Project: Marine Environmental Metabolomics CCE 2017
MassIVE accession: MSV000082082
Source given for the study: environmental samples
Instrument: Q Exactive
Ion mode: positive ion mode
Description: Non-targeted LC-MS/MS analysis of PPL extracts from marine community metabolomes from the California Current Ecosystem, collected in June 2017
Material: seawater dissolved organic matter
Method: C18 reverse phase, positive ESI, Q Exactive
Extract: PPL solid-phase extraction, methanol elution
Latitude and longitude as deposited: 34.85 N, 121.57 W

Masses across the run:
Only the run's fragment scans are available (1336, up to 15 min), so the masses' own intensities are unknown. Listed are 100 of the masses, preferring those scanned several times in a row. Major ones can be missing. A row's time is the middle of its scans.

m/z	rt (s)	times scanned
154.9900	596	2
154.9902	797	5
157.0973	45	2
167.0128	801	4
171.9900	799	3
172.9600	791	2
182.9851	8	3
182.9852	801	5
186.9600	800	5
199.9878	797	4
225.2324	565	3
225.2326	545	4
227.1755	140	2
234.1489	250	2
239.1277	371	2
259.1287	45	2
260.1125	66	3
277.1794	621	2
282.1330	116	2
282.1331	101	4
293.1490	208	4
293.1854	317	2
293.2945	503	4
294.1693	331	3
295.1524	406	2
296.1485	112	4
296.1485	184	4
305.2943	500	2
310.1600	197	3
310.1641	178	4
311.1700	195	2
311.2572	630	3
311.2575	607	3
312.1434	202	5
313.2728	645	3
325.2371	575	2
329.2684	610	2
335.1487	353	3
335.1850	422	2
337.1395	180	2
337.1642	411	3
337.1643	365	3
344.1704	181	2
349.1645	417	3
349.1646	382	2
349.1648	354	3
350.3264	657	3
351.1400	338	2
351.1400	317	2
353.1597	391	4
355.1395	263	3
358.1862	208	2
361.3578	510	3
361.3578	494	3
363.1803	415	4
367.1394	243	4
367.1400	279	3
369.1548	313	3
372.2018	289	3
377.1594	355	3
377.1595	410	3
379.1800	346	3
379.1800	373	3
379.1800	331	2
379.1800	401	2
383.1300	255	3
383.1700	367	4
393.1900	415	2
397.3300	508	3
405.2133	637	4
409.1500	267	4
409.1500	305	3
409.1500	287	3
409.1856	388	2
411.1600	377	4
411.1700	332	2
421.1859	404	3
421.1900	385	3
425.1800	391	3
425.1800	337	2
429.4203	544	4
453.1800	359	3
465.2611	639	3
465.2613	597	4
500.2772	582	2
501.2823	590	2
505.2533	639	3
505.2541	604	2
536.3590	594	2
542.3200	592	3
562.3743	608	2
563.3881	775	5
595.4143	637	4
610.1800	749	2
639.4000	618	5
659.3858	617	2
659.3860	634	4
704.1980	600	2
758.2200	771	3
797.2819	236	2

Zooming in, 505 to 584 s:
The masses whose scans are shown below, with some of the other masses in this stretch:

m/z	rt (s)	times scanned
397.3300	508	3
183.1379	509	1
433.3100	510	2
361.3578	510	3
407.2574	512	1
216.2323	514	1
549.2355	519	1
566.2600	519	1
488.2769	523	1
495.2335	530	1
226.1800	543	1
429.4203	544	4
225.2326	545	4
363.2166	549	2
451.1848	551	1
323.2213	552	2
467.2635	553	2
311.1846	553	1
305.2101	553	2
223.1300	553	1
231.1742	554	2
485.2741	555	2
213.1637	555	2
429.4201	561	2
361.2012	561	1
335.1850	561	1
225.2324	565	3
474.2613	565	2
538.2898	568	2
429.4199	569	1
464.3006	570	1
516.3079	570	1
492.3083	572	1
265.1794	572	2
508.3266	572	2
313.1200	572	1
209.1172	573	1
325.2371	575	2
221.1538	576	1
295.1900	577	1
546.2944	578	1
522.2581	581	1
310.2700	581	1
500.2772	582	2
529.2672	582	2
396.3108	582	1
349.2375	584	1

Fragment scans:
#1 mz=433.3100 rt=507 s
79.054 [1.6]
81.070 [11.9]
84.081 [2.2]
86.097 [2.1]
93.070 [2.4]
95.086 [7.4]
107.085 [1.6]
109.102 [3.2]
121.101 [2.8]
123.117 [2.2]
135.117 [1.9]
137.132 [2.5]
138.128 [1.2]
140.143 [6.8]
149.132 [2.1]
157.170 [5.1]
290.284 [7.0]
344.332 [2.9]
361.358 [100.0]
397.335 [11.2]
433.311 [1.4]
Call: Neutral losses: HCl to 397.335. Low-mass fragments fit 157.170 C9H21N2+, 140.143 C9H18N+, 95.086 C7H11+, 81.070 C6H9+.

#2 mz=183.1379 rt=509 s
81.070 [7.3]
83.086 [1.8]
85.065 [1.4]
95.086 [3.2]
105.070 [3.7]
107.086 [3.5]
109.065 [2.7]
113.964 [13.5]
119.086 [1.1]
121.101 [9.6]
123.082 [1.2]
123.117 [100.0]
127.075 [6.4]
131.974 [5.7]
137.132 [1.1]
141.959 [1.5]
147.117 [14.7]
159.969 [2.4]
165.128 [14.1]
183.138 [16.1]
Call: Likely formula C11H18O2 ([M+H]+, ion C11H19O2+). (p = 0.81).
Annotated peaks:
- 81.070 C6H9+
- 121.101 C9H13+ (C2H6O2 lost)
- 123.117 C9H15+ (C2H4O2 lost)
- 127.075 C7H11O2+ (C4H8 lost)
- 147.117 C11H15+ (2 H2O lost)
- 165.128 C11H17O+ (H2O lost)
- 183.138 C11H19O2+ (precursor)
Chance of each structure for C11H18O2 [M+H]+:
- CC1(C)CCCC2(C)OC(=O)CC12, p=0.09
- 6-(3-hexenyl)tetrahydro-2H-pyran-2-one, CCC=CCCC1CCCC(=O)O1, p=0.07
- not listed, p=0.84

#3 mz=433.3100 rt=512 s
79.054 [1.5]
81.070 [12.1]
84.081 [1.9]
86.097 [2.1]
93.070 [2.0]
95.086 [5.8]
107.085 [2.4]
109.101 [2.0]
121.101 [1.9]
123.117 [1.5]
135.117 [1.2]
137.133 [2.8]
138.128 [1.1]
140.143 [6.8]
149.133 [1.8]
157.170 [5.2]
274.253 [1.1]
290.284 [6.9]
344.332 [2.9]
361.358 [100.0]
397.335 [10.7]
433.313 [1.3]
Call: Neutral losses: HCl to 397.335. Low-mass fragments fit 157.170 C9H21N2+, 140.143 C9H18N+, 95.086 C7H11+, 81.070 C6H9+.

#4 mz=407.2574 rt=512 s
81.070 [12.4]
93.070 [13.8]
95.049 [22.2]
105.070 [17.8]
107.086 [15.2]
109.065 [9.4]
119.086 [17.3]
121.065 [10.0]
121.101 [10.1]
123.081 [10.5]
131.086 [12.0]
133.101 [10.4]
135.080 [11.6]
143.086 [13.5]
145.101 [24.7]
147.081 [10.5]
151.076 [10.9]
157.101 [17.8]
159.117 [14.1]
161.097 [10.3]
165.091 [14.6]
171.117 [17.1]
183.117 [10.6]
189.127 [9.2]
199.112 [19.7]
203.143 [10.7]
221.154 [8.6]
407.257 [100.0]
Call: Best ion formula, uncertain: C27H35O3+. (p = 0.84).
Annotated peaks:
- 81.070 C6H9+
- 93.070 C7H9+
- 95.049 C6H7O+
- 105.070 C8H9+
- 107.086 C8H11+
- 109.065 C7H9O+
- 119.086 C9H11+
- 121.065 C8H9O+
- 121.101 C9H13+
- 123.081 C8H11O+
- 131.086 C10H11+
- 133.101 C10H13+
- 135.080 C9H11O+
- 143.086 C11H11+
- 145.101 C11H13+
- 147.081 C10H11O+
- 151.076 C9H11O2+
- 157.101 C12H13+
- 159.117 C12H15+
- 161.097 C11H13O+
- 165.091 C10H13O2+
- 171.117 C13H15+
- 183.117 C14H15+
- 189.127 C13H17O+
- 199.112 C14H15O+
- 203.143 C14H19O+
- 221.154 C14H21O2+
- 407.257 C27H35O3+ (precursor)

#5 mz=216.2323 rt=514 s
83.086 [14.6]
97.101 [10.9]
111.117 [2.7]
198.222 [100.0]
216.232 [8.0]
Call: Tentatively the lipid SPB 13:0;O (C13H29NO, [M+H]+). (p = 0.59).
Annotated peaks:
- 83.086 C6H11+
- 97.101 C7H13+
- 198.222 C13H28N+ (H2O lost)
- 216.232 C13H30NO+ (precursor)

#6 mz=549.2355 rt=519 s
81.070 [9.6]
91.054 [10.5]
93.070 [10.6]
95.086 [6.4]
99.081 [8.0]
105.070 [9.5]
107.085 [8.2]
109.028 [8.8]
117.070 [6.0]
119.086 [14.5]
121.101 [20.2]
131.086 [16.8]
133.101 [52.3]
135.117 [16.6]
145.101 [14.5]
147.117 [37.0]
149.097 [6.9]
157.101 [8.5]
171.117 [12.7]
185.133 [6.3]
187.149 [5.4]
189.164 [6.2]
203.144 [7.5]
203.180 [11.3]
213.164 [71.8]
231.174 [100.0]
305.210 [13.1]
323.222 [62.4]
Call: Tentatively the lipid SQMG 16:4 (C25H40O11S, [M+H]+). (p = 0.68).
Annotated peaks:
- 81.070 C6H9+
- 91.054 C7H7+
- 93.070 C7H9+
- 95.086 C7H11+
- 99.081 C6H11O+
- 105.070 C8H9+
- 107.085 C8H11+
- 109.028 C6H5O2+
- 117.070 C9H9+
- 119.086 C9H11+
- 121.101 C9H13+
- 131.086 C10H11+
- 133.101 C10H13+
- 135.117 C10H15+
- 145.101 C11H13+
- 147.117 C11H15+
- 149.097 C10H13O+
- 157.101 C12H13+
- 171.117 C13H15+
- 185.133 C14H17+
- 187.149 C14H19+
- 189.164 C14H21+
- 203.144 C14H19O+
- 203.180 C15H23+
- 213.164 C16H21+
- 231.174 C16H23O+
- 323.222 C19H31O4+

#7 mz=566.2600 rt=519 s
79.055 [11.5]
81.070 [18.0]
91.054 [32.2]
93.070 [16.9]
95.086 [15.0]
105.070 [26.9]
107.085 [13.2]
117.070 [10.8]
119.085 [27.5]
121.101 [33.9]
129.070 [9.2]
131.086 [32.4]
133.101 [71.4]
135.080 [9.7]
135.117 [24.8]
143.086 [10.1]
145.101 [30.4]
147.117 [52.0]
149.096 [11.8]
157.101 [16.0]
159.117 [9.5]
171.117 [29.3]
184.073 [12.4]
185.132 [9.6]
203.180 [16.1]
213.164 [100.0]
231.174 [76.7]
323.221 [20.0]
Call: Appears at about the same time as scan 6, and the two masses fit one molecule, C25H40O11S, as [M+H]+ there and [M+NH4]+ here. Tentatively the lipid SQMG 16:4 (C25H40O11S, [M+NH4]+). (p = 0.56).
Annotated peaks:
- 79.055 C6H7+
- 81.070 C6H9+
- 91.054 C7H7+
- 93.070 C7H9+
- 95.086 C7H11+
- 105.070 C8H9+
- 107.085 C8H11+
- 117.070 C9H9+
- 119.085 C9H11+
- 121.101 C9H13+
- 129.070 C10H9+
- 131.086 C10H11+
- 133.101 C10H13+
- 135.080 C9H11O+
- 135.117 C10H15+
- 143.086 C11H11+
- 145.101 C11H13+
- 147.117 C11H15+
- 149.096 C10H13O+
- 157.101 C12H13+
- 159.117 C12H15+
- 171.117 C13H15+
- 185.132 C14H17+
- 203.180 C15H23+
- 213.164 C16H21+
- 231.174 C16H23O+
- 323.221 C19H31O4+

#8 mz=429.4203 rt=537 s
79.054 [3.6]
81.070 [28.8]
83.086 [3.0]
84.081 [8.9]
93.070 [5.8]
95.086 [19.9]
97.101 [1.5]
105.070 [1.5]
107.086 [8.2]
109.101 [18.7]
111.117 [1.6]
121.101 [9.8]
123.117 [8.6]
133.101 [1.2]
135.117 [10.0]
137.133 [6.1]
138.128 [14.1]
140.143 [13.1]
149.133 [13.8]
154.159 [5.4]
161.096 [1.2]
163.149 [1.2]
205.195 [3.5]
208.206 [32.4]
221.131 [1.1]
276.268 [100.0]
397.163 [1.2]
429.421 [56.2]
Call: Tentatively CC(C)=CCNCCCCN(CC=C(C)C)CC1C(C)=CCC2C(C)(C)CCCC12C or a related isomer (C29H52N2, [M+H]+). (p = 0.51).
Annotated peaks:
- 81.070 C6H9+
- 84.081 C5H10N+
- 93.070 C7H9+
- 95.086 C7H11+
- 107.086 C8H11+
- 109.101 C8H13+
- 121.101 C9H13+
- 123.117 C9H15+
- 135.117 C10H15+
- 137.133 C10H17+
- 138.128 C9H16N+
- 140.143 C9H18N+
- 149.133 C11H17+
- 154.159 C10H20N+
- 208.206 C14H26N+
- 276.268 C19H34N+
- 429.421 C29H53N2+ (precursor)
Chance of each structure for C29H52N2 [M+H]+:
- CC(C)=CCNCCCCN(CC=C(C)C)CC1C(C)=CCC2C(C)(C)CCCC12C, p=0.19
- CC(C)=CCCC(C)=CCCC(C)=CCNCCCCNCC=C(C)CCC=C(C)C (in silico), p=0.10
- not listed, p=0.71

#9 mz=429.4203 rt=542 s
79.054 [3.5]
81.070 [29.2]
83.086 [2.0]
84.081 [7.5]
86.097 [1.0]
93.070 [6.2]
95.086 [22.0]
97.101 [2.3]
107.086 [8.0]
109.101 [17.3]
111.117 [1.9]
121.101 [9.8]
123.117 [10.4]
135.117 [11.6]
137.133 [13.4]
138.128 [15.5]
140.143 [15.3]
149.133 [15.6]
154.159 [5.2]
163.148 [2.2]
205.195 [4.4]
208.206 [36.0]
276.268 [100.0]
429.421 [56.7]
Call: Tentatively CC(C)=CCNCCCCN(CC=C(C)C)CC1C(C)=CCC2C(C)(C)CCCC12C or a related isomer (C29H52N2, [M+H]+). (p = 0.51).
Annotated peaks:
- 81.070 C6H9+
- 84.081 C5H10N+
- 93.070 C7H9+
- 95.086 C7H11+
- 107.086 C8H11+
- 109.101 C8H13+
- 121.101 C9H13+
- 123.117 C9H15+
- 135.117 C10H15+
- 137.133 C10H17+
- 138.128 C9H16N+
- 140.143 C9H18N+
- 149.133 C11H17+
- 154.159 C10H20N+
- 205.195 C15H25+
- 208.206 C14H26N+
- 276.268 C19H34N+
- 429.421 C29H53N2+ (precursor)
Chance of each structure for C29H52N2 [M+H]+:
- CC(C)=CCNCCCCN(CC=C(C)C)CC1C(C)=CCC2C(C)(C)CCCC12C, p=0.19
- CC(C)=CCCC(C)=CCCC(C)=CCNCCCCNCC=C(C)CCC=C(C)C (in silico), p=0.10
- not listed, p=0.71

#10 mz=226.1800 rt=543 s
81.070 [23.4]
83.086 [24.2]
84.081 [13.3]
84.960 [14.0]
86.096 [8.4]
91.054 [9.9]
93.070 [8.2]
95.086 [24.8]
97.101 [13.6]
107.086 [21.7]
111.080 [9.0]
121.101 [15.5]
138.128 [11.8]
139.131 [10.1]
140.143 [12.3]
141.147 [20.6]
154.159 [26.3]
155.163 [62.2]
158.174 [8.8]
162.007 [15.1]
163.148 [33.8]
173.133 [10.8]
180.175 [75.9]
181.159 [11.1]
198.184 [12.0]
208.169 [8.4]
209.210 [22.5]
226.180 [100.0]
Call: Best ion formula, uncertain: C13H24NO2+. (p = 0.79).
Annotated peaks:
- 81.070 C6H9+
- 83.086 C6H11+
- 84.081 C5H10N+
- 86.096 C5H12N+
- 91.054 C7H7+
- 93.070 C7H9+
- 95.086 C7H11+
- 97.101 C7H13+
- 107.086 C8H11+
- 111.080 C7H11O+
- 121.101 C9H13+
- 138.128 C9H16N+ (C4H8O2 lost)
- 140.143 C9H18N+ (C4H6O2 lost)
- 154.159 C10H20N+ (C3H4O2 lost)
- 163.148 C12H19+ (CH5NO2 lost)
- 173.133 C13H17+ (2 H2O + NH3 lost)
- 180.175 C12H22N+ (CH2O2 lost)
- 181.159 C12H21O+ (CH3NO lost)
- 198.184 C12H24NO+ (CO lost)
- 208.169 C13H22NO+ (H2O lost)
- 226.180 C13H24NO2+ (precursor)

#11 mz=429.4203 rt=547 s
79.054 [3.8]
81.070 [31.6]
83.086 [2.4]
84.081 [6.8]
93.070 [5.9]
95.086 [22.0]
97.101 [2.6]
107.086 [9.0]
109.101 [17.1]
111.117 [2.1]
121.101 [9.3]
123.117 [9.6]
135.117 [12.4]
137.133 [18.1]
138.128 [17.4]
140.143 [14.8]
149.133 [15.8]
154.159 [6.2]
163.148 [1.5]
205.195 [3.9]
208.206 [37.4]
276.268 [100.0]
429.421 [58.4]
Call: Tentatively CC(C)=CCNCCCCN(CC=C(C)C)CC1C(C)=CCC2C(C)(C)CCCC12C or a related isomer (C29H52N2, [M+H]+). (p = 0.51).
Annotated peaks:
- 81.070 C6H9+
- 84.081 C5H10N+
- 93.070 C7H9+
- 95.086 C7H11+
- 107.086 C8H11+
- 109.101 C8H13+
- 121.101 C9H13+
- 123.117 C9H15+
- 135.117 C10H15+
- 137.133 C10H17+
- 138.128 C9H16N+
- 140.143 C9H18N+
- 149.133 C11H17+
- 154.159 C10H20N+
- 208.206 C14H26N+
- 276.268 C19H34N+
- 429.421 C29H53N2+ (precursor)
Chance of each structure for C29H52N2 [M+H]+:
- CC(C)=CCNCCCCN(CC=C(C)C)CC1C(C)=CCC2C(C)(C)CCCC12C, p=0.19
- CC(C)=CCCC(C)=CCCC(C)=CCNCCCCNCC=C(C)CCC=C(C)C (in silico), p=0.10
- not listed, p=0.71

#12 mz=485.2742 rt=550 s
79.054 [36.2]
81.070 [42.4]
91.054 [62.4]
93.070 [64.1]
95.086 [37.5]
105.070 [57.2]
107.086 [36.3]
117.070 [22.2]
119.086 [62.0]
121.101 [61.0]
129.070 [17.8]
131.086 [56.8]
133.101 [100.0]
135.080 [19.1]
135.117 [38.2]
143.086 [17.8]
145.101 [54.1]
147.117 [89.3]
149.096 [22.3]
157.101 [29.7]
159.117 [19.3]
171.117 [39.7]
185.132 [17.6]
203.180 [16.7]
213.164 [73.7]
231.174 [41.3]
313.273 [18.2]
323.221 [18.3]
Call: Tentatively the lipid MGMG 16:4 (C25H40O9, [M+H]+). (p = 0.60).
Annotated peaks:
- 79.054 C6H7+
- 81.070 C6H9+
- 91.054 C7H7+
- 93.070 C7H9+
- 95.086 C7H11+
- 105.070 C8H9+
- 107.086 C8H11+
- 117.070 C9H9+
- 119.086 C9H11+
- 121.101 C9H13+
- 129.070 C10H9+
- 131.086 C10H11+
- 133.101 C10H13+
- 135.080 C9H11O+
- 135.117 C10H15+
- 143.086 C11H11+
- 145.101 C11H13+
- 147.117 C11H15+
- 149.096 C10H13O+
- 157.101 C12H13+
- 159.117 C12H15+
- 171.117 C13H15+
- 185.132 C14H17+
- 203.180 C15H23+
- 213.164 C16H21+
- 231.174 C16H23O+
- 313.273 C19H37O3+
- 323.221 C19H31O4+

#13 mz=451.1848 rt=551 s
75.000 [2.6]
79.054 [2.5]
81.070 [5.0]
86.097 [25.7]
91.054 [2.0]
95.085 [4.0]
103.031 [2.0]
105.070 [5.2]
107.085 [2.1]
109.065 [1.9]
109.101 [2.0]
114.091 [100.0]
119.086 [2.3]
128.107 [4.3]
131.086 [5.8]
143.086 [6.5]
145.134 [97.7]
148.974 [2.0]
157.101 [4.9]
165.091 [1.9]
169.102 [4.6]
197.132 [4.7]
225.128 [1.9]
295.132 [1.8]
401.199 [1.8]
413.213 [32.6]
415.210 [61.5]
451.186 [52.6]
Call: Low-mass fragments fit 145.134 C7H17N2O+, 143.086 C11H11+, 131.086 C10H11+, 114.091 C6H12NO+, 105.070 C8H9+, 86.097 C5H12N+. Often a marker: 86.097 (leucine or isoleucine immonium); isomers are possible.

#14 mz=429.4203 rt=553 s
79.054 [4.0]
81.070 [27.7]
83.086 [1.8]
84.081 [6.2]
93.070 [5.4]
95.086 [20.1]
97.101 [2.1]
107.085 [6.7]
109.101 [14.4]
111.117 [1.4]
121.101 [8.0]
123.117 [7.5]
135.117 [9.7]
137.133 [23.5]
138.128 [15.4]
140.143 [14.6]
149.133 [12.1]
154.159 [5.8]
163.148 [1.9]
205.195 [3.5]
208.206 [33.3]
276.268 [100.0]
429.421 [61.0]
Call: Tentatively CC(C)=CCNCCCCN(CC=C(C)C)CC1C(C)=CCC2C(C)(C)CCCC12C or a related isomer (C29H52N2, [M+H]+). (p = 0.51).
Annotated peaks:
- 79.054 C6H7+
- 81.070 C6H9+
- 84.081 C5H10N+
- 93.070 C7H9+
- 95.086 C7H11+
- 107.085 C8H11+
- 109.101 C8H13+
- 121.101 C9H13+
- 123.117 C9H15+
- 135.117 C10H15+
- 137.133 C10H17+
- 138.128 C9H16N+
- 140.143 C9H18N+
- 149.133 C11H17+
- 154.159 C10H20N+
- 208.206 C14H26N+
- 276.268 C19H34N+
- 429.421 C29H53N2+ (precursor)
Chance of each structure for C29H52N2 [M+H]+:
- CC(C)=CCNCCCCN(CC=C(C)C)CC1C(C)=CCC2C(C)(C)CCCC12C, p=0.19
- CC(C)=CCCC(C)=CCCC(C)=CCNCCCCNCC=C(C)CCC=C(C)C (in silico), p=0.10
- not listed, p=0.71

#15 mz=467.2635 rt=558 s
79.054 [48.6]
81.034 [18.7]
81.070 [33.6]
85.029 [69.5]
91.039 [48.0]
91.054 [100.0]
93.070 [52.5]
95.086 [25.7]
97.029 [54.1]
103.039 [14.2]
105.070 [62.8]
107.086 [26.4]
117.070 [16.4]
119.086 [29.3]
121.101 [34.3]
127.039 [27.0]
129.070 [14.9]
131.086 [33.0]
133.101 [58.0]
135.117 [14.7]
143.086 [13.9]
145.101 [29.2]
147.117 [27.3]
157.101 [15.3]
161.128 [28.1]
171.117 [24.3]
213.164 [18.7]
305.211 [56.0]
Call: Elutes with scan 12, and the two masses fit one molecule, C25H40O9, as [M+H]+ there and [M+H-H2O]+ here. Likely the lipid MGMG 16:4 (C25H40O9, [M+H-H2O]+). (p = 0.78).
Annotated peaks:
- 79.054 C6H7+
- 81.034 C5H5O+
- 81.070 C6H9+
- 85.029 C4H5O2+
- 91.039 C3H7O3+
- 91.054 C7H7+
- 93.070 C7H9+
- 95.086 C7H11+
- 97.029 C5H5O2+
- 103.039 C4H7O3+
- 105.070 C8H9+
- 107.086 C8H11+
- 117.070 C9H9+
- 119.086 C9H11+
- 121.101 C9H13+
- 127.039 C6H7O3+
- 129.070 C10H9+
- 131.086 C10H11+
- 133.101 C10H13+
- 135.117 C10H15+
- 143.086 C11H11+
- 145.101 C11H13+
- 147.117 C11H15+
- 157.101 C12H13+
- 171.117 C13H15+
- 213.164 C16H21+
- 305.211 C19H29O3+

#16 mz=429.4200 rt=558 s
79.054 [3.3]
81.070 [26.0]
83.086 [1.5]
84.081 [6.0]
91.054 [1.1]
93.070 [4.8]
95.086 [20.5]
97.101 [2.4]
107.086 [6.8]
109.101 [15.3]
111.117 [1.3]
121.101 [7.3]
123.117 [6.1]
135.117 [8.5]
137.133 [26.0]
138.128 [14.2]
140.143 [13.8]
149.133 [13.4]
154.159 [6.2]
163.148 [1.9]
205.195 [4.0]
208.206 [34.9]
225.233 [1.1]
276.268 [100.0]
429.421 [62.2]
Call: Tentatively CC(C)=CCNCCCCN(CC=C(C)C)CC1C(C)=CCC2C(C)(C)CCCC12C or a related isomer (C29H52N2, [M+H]+). (p = 0.51).
Annotated peaks:
- 81.070 C6H9+
- 84.081 C5H10N+
- 93.070 C7H9+
- 95.086 C7H11+
- 107.086 C8H11+
- 109.101 C8H13+
- 121.101 C9H13+
- 123.117 C9H15+
- 135.117 C10H15+
- 137.133 C10H17+
- 138.128 C9H16N+
- 140.143 C9H18N+
- 149.133 C11H17+
- 154.159 C10H20N+
- 208.206 C14H26N+
- 276.268 C19H34N+
- 429.421 C29H53N2+ (precursor)
Chance of each structure for C29H52N2 [M+H]+:
- CC(C)=CCNCCCCN(CC=C(C)C)CC1C(C)=CCC2C(C)(C)CCCC12C, p=0.19
- CC(C)=CCCC(C)=CCCC(C)=CCNCCCCNCC=C(C)CCC=C(C)C (in silico), p=0.10
- not listed, p=0.71

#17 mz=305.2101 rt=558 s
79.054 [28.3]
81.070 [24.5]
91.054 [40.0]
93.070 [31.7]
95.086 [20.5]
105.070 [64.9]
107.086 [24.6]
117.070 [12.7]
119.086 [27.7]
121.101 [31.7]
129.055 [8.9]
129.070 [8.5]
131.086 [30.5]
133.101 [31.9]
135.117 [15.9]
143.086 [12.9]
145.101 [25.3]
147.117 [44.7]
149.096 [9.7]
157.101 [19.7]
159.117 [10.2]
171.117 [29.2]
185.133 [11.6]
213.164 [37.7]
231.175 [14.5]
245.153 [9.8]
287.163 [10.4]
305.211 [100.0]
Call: Tentatively the lipid MG 16:4 (C19H30O4, [M+H-H2O]+). (p = 0.63).
Annotated peaks:
- 79.054 C6H7+
- 81.070 C6H9+
- 91.054 C7H7+
- 93.070 C7H9+
- 95.086 C7H11+
- 105.070 C8H9+
- 107.086 C8H11+
- 117.070 C9H9+
- 119.086 C9H11+
- 121.101 C9H13+
- 129.055 C6H9O3+
- 129.070 C10H9+
- 131.086 C10H11+
- 133.101 C10H13+
- 135.117 C10H15+
- 143.086 C11H11+
- 145.101 C11H13+
- 147.117 C11H15+
- 149.096 C10H13O+
- 157.101 C12H13+
- 159.117 C12H15+
- 171.117 C13H15+
- 185.133 C14H17+
- 213.164 C16H21+ (C3H8O3 lost)
- 231.175 C16H23O+ (C3H6O2 lost)
- 245.153 C16H21O2+ (C3H8O lost)
- 305.211 C19H29O3+ (precursor)

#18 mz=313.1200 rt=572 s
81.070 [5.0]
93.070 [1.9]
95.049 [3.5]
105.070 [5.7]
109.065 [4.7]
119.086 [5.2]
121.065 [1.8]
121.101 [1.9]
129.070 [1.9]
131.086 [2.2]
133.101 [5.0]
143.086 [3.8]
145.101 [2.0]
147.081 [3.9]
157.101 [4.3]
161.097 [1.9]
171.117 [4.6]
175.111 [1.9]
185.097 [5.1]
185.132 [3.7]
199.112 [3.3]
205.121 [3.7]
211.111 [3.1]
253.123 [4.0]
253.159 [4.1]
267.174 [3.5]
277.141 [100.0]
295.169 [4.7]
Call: The ion is C15H22O5P+. Possibly formed in the source. Some main peaks are unassigned, so the spectrum may be mixed.

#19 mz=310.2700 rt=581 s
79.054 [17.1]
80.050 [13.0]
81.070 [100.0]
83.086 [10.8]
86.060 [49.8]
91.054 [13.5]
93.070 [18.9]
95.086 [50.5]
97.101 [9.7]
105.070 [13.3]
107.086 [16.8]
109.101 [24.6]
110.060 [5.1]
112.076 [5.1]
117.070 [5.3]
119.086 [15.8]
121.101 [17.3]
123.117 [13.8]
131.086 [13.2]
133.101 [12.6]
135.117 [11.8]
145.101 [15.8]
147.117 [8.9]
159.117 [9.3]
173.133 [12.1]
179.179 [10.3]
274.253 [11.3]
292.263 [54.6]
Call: Low-mass fragments fit 110.060 C6H8NO+, 109.101 C8H13+, 107.086 C8H11+, 105.070 C8H9+, 97.101 C7H13+, 95.086 C7H11+, 93.070 C7H9+, 91.054 C7H7+, 86.060 C4H8NO+, 83.086 C6H11+, 81.070 C6H9+, 80.050 C5H6N+, 79.054 C6H7+.

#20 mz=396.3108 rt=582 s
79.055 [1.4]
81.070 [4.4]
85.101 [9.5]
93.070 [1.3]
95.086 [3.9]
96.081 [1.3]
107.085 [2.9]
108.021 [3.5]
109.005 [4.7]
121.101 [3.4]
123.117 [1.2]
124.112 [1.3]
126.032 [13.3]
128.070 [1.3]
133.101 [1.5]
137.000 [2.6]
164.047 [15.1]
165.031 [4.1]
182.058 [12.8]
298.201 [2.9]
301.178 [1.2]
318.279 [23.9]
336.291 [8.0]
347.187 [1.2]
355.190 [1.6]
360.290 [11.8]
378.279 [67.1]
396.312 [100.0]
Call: The ion is C23H42NO4+. This scan alone may not settle the call. (p = 0.94).
Annotated peaks:
- 81.070 C6H9+
- 85.101 C6H13+
- 95.086 C7H11+
- 107.085 C8H11+
- 121.101 C9H13+
- 126.032 C6H6O3+•
- 164.047 C9H8O3+•
- 182.058 C9H10O4+•
- 298.201 C16H28NO4+ (C7H14 lost)
- 318.279 C21H36NO+ (C2H6O3 lost)
- 336.291 C21H38NO2+ (C2H4O2 lost)
- 360.290 C23H38NO2+ (2 H2O lost)
- 396.312 C23H42NO4+ (precursor)

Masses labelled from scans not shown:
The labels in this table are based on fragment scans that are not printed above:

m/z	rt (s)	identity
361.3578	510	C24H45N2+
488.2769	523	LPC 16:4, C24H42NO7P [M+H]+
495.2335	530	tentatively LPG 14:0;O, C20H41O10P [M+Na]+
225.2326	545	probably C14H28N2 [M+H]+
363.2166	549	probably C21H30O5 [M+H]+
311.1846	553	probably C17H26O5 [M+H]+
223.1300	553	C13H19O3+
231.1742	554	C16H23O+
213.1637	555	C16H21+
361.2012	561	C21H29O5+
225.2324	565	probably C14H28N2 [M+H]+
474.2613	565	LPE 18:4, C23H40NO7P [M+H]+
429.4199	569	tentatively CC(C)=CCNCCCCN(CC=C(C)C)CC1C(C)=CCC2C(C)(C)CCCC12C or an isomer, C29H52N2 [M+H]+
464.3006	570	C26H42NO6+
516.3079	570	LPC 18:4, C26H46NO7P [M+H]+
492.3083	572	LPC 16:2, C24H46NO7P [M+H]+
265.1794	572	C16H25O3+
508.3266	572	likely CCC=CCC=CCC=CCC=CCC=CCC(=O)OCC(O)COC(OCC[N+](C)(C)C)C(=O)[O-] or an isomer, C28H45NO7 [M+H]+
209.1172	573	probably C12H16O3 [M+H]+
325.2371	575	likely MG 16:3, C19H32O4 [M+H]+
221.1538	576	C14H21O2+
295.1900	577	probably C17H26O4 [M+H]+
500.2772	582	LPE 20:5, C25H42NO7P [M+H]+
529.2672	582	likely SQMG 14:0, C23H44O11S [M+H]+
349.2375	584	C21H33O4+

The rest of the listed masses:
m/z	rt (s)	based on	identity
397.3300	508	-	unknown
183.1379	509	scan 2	probably C11H18O2 [M+H]+
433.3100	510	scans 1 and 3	unknown
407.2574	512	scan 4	tentatively C27H35O3+
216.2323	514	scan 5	tentatively SPB 13:0;O, C13H29NO [M+H]+
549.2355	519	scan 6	tentatively SQMG 16:4, C25H40O11S [M+H]+
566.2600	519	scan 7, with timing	probably [M+NH4]+ of the molecule that gives 549.2355 (tentatively SQMG 16:4)
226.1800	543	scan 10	tentatively C13H24NO2+
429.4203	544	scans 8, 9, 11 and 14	tentatively CC(C)=CCNCCCCN(CC=C(C)C)CC1C(C)=CCC2C(C)(C)CCCC12C or an isomer, C29H52N2 [M+H]+
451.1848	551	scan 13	unknown
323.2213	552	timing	probably [M+H]+ of the molecule that gives 305.2101 (tentatively MG 16:4)
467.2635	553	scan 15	likely MGMG 16:4, C25H40O9 [M+H-H2O]+
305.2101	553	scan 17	tentatively MG 16:4, C19H30O4 [M+H-H2O]+
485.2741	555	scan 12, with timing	probably [M+H]+ of the molecule that gives 467.2635 (likely MGMG 16:4)
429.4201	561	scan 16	tentatively CC(C)=CCNCCCCN(CC=C(C)C)CC1C(C)=CCC2C(C)(C)CCCC12C or an isomer, C29H52N2 [M+H]+
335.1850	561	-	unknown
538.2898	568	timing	probably [M+Na]+ of the molecule that gives 516.3079 (LPC 18:4)
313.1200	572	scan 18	probably C15H22O5P+ (the spectrum may be mixed)
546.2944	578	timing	probably [M+NH4]+ of the molecule that gives 529.2672 (likely SQMG 14:0)
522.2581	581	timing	probably [M+Na]+ of the molecule that gives 500.2772 (LPE 20:5)
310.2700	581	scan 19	unknown
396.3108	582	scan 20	probably C23H42NO4+

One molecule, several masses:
- At 519 s, 2 masses probably come from one molecule, tentatively SQMG 16:4 (C25H40O11S): 549.2355 [M+H]+ and 566.2600 [M+NH4]+.
- At 553 s, 2 masses probably come from one molecule, likely MGMG 16:4 (C25H40O9): 467.2635 [M+H-H2O]+ and 485.2741 [M+H]+.
- At 553 s, 2 masses probably come from one molecule, tentatively MG 16:4 (C19H30O4): 305.2101 [M+H-H2O]+ and 323.2213 [M+H]+.
- At 570 s, 2 masses probably come from one molecule, LPC 18:4 (C26H46NO7P): 516.3079 [M+H]+ and 538.2898 [M+Na]+.
- At 582 s, 2 masses probably come from one molecule, LPE 20:5 (C25H42NO7P): 500.2772 [M+H]+ and 522.2581 [M+Na]+.
- At 582 s, 2 masses probably come from one molecule, likely SQMG 14:0 (C23H44O11S): 529.2672 [M+H]+ and 546.2944 [M+NH4]+.